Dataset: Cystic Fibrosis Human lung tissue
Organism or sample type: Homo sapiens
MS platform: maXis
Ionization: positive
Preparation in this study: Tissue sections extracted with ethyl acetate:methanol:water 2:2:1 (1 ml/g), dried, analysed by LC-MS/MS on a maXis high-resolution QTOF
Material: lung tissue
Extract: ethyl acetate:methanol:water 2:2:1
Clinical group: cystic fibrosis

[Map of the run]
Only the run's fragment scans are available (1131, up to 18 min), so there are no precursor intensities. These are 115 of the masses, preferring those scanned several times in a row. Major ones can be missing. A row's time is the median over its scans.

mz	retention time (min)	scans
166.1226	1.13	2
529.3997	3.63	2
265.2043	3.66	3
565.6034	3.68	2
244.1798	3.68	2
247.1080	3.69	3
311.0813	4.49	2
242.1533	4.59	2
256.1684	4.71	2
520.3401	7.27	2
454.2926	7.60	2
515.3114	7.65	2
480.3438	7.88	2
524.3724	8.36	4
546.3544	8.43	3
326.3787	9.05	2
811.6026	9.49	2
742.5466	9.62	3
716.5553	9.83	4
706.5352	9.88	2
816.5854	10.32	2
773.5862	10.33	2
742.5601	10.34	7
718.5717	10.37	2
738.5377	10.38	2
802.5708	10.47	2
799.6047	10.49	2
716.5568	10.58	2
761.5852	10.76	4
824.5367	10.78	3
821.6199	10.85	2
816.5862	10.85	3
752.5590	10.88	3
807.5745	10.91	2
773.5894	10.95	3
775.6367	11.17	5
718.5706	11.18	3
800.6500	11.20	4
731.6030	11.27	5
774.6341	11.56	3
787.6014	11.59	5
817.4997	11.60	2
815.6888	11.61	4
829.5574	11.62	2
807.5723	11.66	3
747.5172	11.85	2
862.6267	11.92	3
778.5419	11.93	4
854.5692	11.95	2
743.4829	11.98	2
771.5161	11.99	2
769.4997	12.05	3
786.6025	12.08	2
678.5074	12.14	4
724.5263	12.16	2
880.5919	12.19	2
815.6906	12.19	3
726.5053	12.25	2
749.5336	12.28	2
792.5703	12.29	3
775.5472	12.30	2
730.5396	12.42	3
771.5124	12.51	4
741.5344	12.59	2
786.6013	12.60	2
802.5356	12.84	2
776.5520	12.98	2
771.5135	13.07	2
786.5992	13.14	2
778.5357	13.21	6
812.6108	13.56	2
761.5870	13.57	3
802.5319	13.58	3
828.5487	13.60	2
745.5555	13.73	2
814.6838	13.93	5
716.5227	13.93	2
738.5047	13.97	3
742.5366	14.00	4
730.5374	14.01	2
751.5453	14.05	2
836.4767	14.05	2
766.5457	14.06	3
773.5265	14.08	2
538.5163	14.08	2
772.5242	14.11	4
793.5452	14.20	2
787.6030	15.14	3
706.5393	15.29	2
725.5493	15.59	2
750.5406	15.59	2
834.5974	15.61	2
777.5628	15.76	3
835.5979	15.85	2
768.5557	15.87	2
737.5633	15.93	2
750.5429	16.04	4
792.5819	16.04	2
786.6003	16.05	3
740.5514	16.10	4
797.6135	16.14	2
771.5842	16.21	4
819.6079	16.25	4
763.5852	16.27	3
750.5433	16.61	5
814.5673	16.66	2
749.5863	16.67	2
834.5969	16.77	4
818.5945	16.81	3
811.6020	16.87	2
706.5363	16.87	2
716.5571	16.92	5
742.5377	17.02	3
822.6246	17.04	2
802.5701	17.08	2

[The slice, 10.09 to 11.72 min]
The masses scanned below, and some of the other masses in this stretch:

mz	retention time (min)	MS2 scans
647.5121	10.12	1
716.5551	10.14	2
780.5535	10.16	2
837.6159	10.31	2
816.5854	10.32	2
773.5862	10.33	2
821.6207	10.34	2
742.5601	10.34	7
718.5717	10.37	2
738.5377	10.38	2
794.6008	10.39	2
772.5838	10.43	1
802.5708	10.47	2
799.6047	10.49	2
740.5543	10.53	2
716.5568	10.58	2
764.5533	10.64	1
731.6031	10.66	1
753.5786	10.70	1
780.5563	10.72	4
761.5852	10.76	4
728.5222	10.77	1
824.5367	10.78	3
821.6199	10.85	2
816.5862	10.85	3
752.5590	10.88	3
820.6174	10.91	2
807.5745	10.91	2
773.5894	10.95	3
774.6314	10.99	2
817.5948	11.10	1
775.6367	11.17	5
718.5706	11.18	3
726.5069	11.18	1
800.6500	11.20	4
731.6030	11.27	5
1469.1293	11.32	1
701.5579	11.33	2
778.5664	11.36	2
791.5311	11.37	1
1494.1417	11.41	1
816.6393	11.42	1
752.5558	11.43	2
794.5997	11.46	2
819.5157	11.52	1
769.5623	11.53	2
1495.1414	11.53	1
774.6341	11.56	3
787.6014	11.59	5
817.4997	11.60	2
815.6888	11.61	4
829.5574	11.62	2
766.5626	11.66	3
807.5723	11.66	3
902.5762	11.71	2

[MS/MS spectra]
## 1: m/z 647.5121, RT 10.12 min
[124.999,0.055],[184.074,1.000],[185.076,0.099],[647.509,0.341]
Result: C35H72N2O6P+; most likely C35H71N2O6P as [M+H]+. No structure assigned. (p = 0.99)

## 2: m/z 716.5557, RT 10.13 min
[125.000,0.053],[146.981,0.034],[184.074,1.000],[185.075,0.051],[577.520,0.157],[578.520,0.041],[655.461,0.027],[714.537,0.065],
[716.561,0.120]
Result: C40H79NO7P+; most likely C40H78NO7P as [M+H]+. No structure assigned. (p = 0.85). Class: Glycerophospholipids.
Peak assignments: 716.561 precursor; 577.520 C37H69O4+

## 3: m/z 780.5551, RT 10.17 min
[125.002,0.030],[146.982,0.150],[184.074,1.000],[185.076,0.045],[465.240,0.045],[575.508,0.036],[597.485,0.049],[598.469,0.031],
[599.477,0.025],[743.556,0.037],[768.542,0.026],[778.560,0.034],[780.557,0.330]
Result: Ion formula probably C42H80NNaO8P+. (p = 0.62).
Peak assignments: 780.557 precursor; 465.240 C23H39NaO6P+

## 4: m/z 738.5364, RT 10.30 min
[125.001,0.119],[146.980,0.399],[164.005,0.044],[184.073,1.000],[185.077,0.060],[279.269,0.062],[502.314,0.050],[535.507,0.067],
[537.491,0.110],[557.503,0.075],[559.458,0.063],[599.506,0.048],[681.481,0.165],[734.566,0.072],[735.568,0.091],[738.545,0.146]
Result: Ion formula probably C40H78NNaO7P+. This ion alone may not settle the call. (p = 0.71).
Peak assignments: 738.545 precursor; 681.481 C37H71NaO7P+ (C3H7N lost); 537.491 C34H65O4+; 279.269 C19H35O+

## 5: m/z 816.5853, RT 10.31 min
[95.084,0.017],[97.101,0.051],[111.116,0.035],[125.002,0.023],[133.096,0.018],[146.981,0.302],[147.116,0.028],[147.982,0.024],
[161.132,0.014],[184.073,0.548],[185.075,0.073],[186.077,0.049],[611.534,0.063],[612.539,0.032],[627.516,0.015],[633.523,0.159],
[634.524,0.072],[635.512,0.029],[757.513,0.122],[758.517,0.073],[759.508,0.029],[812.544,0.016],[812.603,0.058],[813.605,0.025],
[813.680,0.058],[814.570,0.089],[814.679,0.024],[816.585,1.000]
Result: Ion formula probably C46H84NNaO7P+. (p = 0.77).
Peak assignments: 816.585 precursor; 758.517 C42H74NNaO7P+ (C4H10 lost); 757.513 C43H75NaO7P+ (C3H9N lost); 111.116 C8H15+; 97.101 C7H13+

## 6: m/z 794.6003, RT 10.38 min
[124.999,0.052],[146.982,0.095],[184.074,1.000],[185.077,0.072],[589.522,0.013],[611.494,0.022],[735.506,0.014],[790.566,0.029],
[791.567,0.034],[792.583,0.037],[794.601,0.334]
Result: Ion formula probably C46H85NO7P+. (p = 0.63)

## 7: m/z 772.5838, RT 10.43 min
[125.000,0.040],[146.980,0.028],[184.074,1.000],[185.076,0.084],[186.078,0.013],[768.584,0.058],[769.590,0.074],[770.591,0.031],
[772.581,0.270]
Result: C43H83NO8P+; most likely C43H82NO8P as [M+H]+. No structure assigned. (p = 0.97)

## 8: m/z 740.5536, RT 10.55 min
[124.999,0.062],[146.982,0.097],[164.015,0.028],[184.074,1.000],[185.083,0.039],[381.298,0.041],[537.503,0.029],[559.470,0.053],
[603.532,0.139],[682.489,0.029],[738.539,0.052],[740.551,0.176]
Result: Formula candidates: C40H80NNaO7P+ 0.26. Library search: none.

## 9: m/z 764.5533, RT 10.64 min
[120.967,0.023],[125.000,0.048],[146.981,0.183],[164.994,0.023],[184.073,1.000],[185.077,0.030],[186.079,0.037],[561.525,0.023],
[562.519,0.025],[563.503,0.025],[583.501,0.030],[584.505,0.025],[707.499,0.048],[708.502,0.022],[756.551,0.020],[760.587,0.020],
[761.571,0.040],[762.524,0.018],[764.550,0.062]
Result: Ion formula probably C42H80NNaO7P+. (p = 0.64).
Peak assignments: 764.550 precursor; 707.499 C39H73NaO7P+ (C3H7N lost)

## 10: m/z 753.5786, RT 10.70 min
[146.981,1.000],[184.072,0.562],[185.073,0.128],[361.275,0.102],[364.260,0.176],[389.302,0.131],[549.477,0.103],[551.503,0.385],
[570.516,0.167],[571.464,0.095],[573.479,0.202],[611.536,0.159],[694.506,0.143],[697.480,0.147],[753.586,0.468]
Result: Ion formula probably C41H83N2NaO6P+. (p = 0.67)

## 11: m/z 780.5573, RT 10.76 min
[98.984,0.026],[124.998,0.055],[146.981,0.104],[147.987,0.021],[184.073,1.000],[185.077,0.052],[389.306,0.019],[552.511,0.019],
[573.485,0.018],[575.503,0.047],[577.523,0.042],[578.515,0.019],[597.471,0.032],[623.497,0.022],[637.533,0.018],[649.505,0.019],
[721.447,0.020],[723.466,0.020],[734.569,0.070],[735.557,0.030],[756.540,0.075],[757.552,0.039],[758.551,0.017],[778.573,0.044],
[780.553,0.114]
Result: C44H79NO8P+; most likely C44H78NO8P as [M+H]+. No structure assigned. (p = 0.92).
Peak assignments: 780.553 precursor; 577.523 C37H69O4+; 575.503 C37H67O4+

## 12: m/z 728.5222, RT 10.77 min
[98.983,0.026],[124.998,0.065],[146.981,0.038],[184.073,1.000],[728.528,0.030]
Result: Lipid PC 32:3 (C40H74NO8P, [M+H]+); chains and positions are not fixed. (p = 0.97)

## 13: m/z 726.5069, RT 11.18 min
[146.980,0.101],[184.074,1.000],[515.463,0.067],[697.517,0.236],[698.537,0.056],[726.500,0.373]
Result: C40H73NO8P+; most likely C40H72NO8P as [M+H]+. No structure assigned. (p = 0.82)

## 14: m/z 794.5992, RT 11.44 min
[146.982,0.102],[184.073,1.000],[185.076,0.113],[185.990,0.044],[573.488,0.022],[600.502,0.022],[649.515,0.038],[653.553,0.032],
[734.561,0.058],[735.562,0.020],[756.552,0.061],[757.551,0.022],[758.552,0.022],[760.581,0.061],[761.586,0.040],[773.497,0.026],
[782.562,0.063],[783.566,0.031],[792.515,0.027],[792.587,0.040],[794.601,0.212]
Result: C46H85NO7P+; most likely C46H84NO7P as [M+H]+. No structure assigned. A better scan would help confirm this. (p = 0.77)

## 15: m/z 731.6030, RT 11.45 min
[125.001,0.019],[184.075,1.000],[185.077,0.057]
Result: Ion formula probably C41H84N2O6P+. (p = 0.87) Class: Sphingolipids. A better scan would help confirm this.

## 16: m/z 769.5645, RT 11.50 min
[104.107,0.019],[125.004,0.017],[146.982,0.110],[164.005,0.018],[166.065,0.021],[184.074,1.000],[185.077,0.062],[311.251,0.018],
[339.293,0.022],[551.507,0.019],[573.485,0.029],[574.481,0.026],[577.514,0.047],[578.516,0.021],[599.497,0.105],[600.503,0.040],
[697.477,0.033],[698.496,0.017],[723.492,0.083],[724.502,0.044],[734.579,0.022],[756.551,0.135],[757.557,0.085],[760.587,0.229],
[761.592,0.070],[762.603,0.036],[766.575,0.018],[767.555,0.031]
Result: Likely the lipid SM 36:1;O2 (C41H83N2O6P, [M+K]+). This ion alone may not settle the call. (p = 0.71).
Peak assignments: 724.502 C39H76KNO6P+ (C2H7N lost)

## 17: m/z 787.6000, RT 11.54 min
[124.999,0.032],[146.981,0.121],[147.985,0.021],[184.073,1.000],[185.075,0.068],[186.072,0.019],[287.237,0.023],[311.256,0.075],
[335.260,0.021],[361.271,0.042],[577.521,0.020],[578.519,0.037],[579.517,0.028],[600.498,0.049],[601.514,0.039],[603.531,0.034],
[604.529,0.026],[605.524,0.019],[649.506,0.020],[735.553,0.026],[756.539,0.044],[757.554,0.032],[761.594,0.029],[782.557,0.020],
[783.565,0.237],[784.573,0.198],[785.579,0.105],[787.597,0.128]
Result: Ion formula probably C44H85NO8P+. The selected precursor is its M+1 isotope peak. (p = 0.75)

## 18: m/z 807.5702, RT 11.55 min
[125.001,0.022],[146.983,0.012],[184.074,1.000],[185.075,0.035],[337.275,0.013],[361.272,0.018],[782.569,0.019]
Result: Likely the lipid PC 38:6 (C46H80NO8P, [M+H]+). The selected precursor is its M+1 isotope peak. (p = 0.76)

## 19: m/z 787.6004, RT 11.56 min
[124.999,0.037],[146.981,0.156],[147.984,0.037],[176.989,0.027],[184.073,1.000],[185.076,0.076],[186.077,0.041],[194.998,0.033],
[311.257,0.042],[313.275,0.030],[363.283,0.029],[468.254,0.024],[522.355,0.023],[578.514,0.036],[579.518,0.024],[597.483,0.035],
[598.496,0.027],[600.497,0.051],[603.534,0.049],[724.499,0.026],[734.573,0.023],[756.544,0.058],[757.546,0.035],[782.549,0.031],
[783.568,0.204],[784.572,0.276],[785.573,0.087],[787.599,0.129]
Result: Ion formula probably C44H85NO8P+. The selected precursor is its M+1 isotope peak. (p = 0.71)

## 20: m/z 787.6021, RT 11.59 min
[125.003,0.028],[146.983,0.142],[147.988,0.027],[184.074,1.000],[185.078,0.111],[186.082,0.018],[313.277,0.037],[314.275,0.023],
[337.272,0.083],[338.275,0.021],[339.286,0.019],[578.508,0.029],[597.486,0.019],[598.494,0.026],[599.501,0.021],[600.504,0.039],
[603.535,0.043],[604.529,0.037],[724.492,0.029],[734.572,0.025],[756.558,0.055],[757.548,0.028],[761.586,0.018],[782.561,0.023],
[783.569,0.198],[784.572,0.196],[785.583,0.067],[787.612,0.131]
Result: Ion formula probably C44H85NO8P+. The selected precursor is its M+1 isotope peak. (p = 0.76)

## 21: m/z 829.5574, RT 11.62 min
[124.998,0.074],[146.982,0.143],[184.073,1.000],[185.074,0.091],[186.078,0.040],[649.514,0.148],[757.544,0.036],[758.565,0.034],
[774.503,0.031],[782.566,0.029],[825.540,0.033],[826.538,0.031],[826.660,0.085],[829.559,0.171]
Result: Likely the lipid PC 40:9 (C48H78NO8P, [M+H]+). The selected precursor is its M+1 isotope peak. (p = 0.72)

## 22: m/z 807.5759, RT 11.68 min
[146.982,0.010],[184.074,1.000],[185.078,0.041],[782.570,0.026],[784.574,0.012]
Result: A weak lead: PC 38:6, C46H80NO8P, [M+H]+. The selected precursor is its M+1 isotope peak. (p = 0.59)

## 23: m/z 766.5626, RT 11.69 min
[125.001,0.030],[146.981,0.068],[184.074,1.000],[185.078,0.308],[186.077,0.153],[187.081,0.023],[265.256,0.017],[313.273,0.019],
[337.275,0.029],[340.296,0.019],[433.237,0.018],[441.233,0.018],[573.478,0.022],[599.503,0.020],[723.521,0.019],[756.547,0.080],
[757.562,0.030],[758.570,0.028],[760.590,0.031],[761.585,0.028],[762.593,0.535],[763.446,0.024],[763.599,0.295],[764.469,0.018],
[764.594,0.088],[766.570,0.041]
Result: Ion formula probably C40H81NO10P+. A better scan would help confirm this.

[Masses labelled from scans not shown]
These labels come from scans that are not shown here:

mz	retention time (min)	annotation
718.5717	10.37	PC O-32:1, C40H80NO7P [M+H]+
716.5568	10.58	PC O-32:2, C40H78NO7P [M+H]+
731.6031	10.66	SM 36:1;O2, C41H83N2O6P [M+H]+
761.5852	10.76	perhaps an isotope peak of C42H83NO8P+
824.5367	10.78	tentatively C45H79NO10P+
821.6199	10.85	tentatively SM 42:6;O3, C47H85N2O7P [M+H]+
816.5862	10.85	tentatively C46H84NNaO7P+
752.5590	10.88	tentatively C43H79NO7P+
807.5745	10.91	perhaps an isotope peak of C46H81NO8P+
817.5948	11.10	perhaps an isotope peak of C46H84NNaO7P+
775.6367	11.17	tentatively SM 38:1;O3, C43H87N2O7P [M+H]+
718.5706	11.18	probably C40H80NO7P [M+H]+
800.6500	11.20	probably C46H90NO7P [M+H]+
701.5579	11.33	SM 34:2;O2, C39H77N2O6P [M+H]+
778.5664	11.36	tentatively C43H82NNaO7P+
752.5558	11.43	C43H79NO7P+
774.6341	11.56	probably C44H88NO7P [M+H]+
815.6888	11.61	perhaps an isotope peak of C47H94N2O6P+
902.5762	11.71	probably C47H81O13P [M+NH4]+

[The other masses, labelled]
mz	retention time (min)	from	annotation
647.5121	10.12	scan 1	probably C35H71N2O6P [M+H]+
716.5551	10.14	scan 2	probably C40H78NO7P [M+H]+
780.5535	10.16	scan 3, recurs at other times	tentatively C42H80NNaO8P+ (perhaps background, or a peak's tail)
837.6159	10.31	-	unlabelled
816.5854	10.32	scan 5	tentatively C46H84NNaO7P+
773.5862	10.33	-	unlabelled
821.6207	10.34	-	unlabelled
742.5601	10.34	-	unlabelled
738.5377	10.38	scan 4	tentatively C40H78NNaO7P+
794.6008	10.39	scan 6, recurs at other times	tentatively C46H85NO7P+ (perhaps background, or a peak's tail)
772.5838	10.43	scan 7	probably C43H82NO8P [M+H]+
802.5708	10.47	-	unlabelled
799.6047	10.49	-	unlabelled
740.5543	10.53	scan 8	unlabelled
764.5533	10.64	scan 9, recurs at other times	tentatively C42H80NNaO7P+ (perhaps background, or a peak's tail)
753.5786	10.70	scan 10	tentatively C41H83N2NaO6P+
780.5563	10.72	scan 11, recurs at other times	probably C44H78NO8P [M+H]+ (perhaps background, or a peak's tail)
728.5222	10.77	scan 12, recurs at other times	PC 32:3, C40H74NO8P [M+H]+ (perhaps background, or a peak's tail)
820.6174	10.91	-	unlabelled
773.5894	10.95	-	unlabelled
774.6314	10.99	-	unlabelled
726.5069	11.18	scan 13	probably C40H72NO8P [M+H]+
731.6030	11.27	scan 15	tentatively C41H84N2O6P+
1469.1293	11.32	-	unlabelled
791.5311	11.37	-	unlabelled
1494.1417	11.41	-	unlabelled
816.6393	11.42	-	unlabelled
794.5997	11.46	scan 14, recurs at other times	probably C46H84NO7P [M+H]+ (perhaps background, or a peak's tail)
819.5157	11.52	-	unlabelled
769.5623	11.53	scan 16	likely SM 36:1;O2, C41H83N2O6P [M+K]+
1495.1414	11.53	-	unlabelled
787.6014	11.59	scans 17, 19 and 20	perhaps an isotope peak of C44H85NO8P+
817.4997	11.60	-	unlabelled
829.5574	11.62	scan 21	perhaps an isotope peak of C48H79NO8P+
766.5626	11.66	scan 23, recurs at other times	tentatively C40H81NO10P+ (perhaps background, or a peak's tail)
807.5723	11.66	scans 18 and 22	perhaps an isotope peak of C46H81NO8P+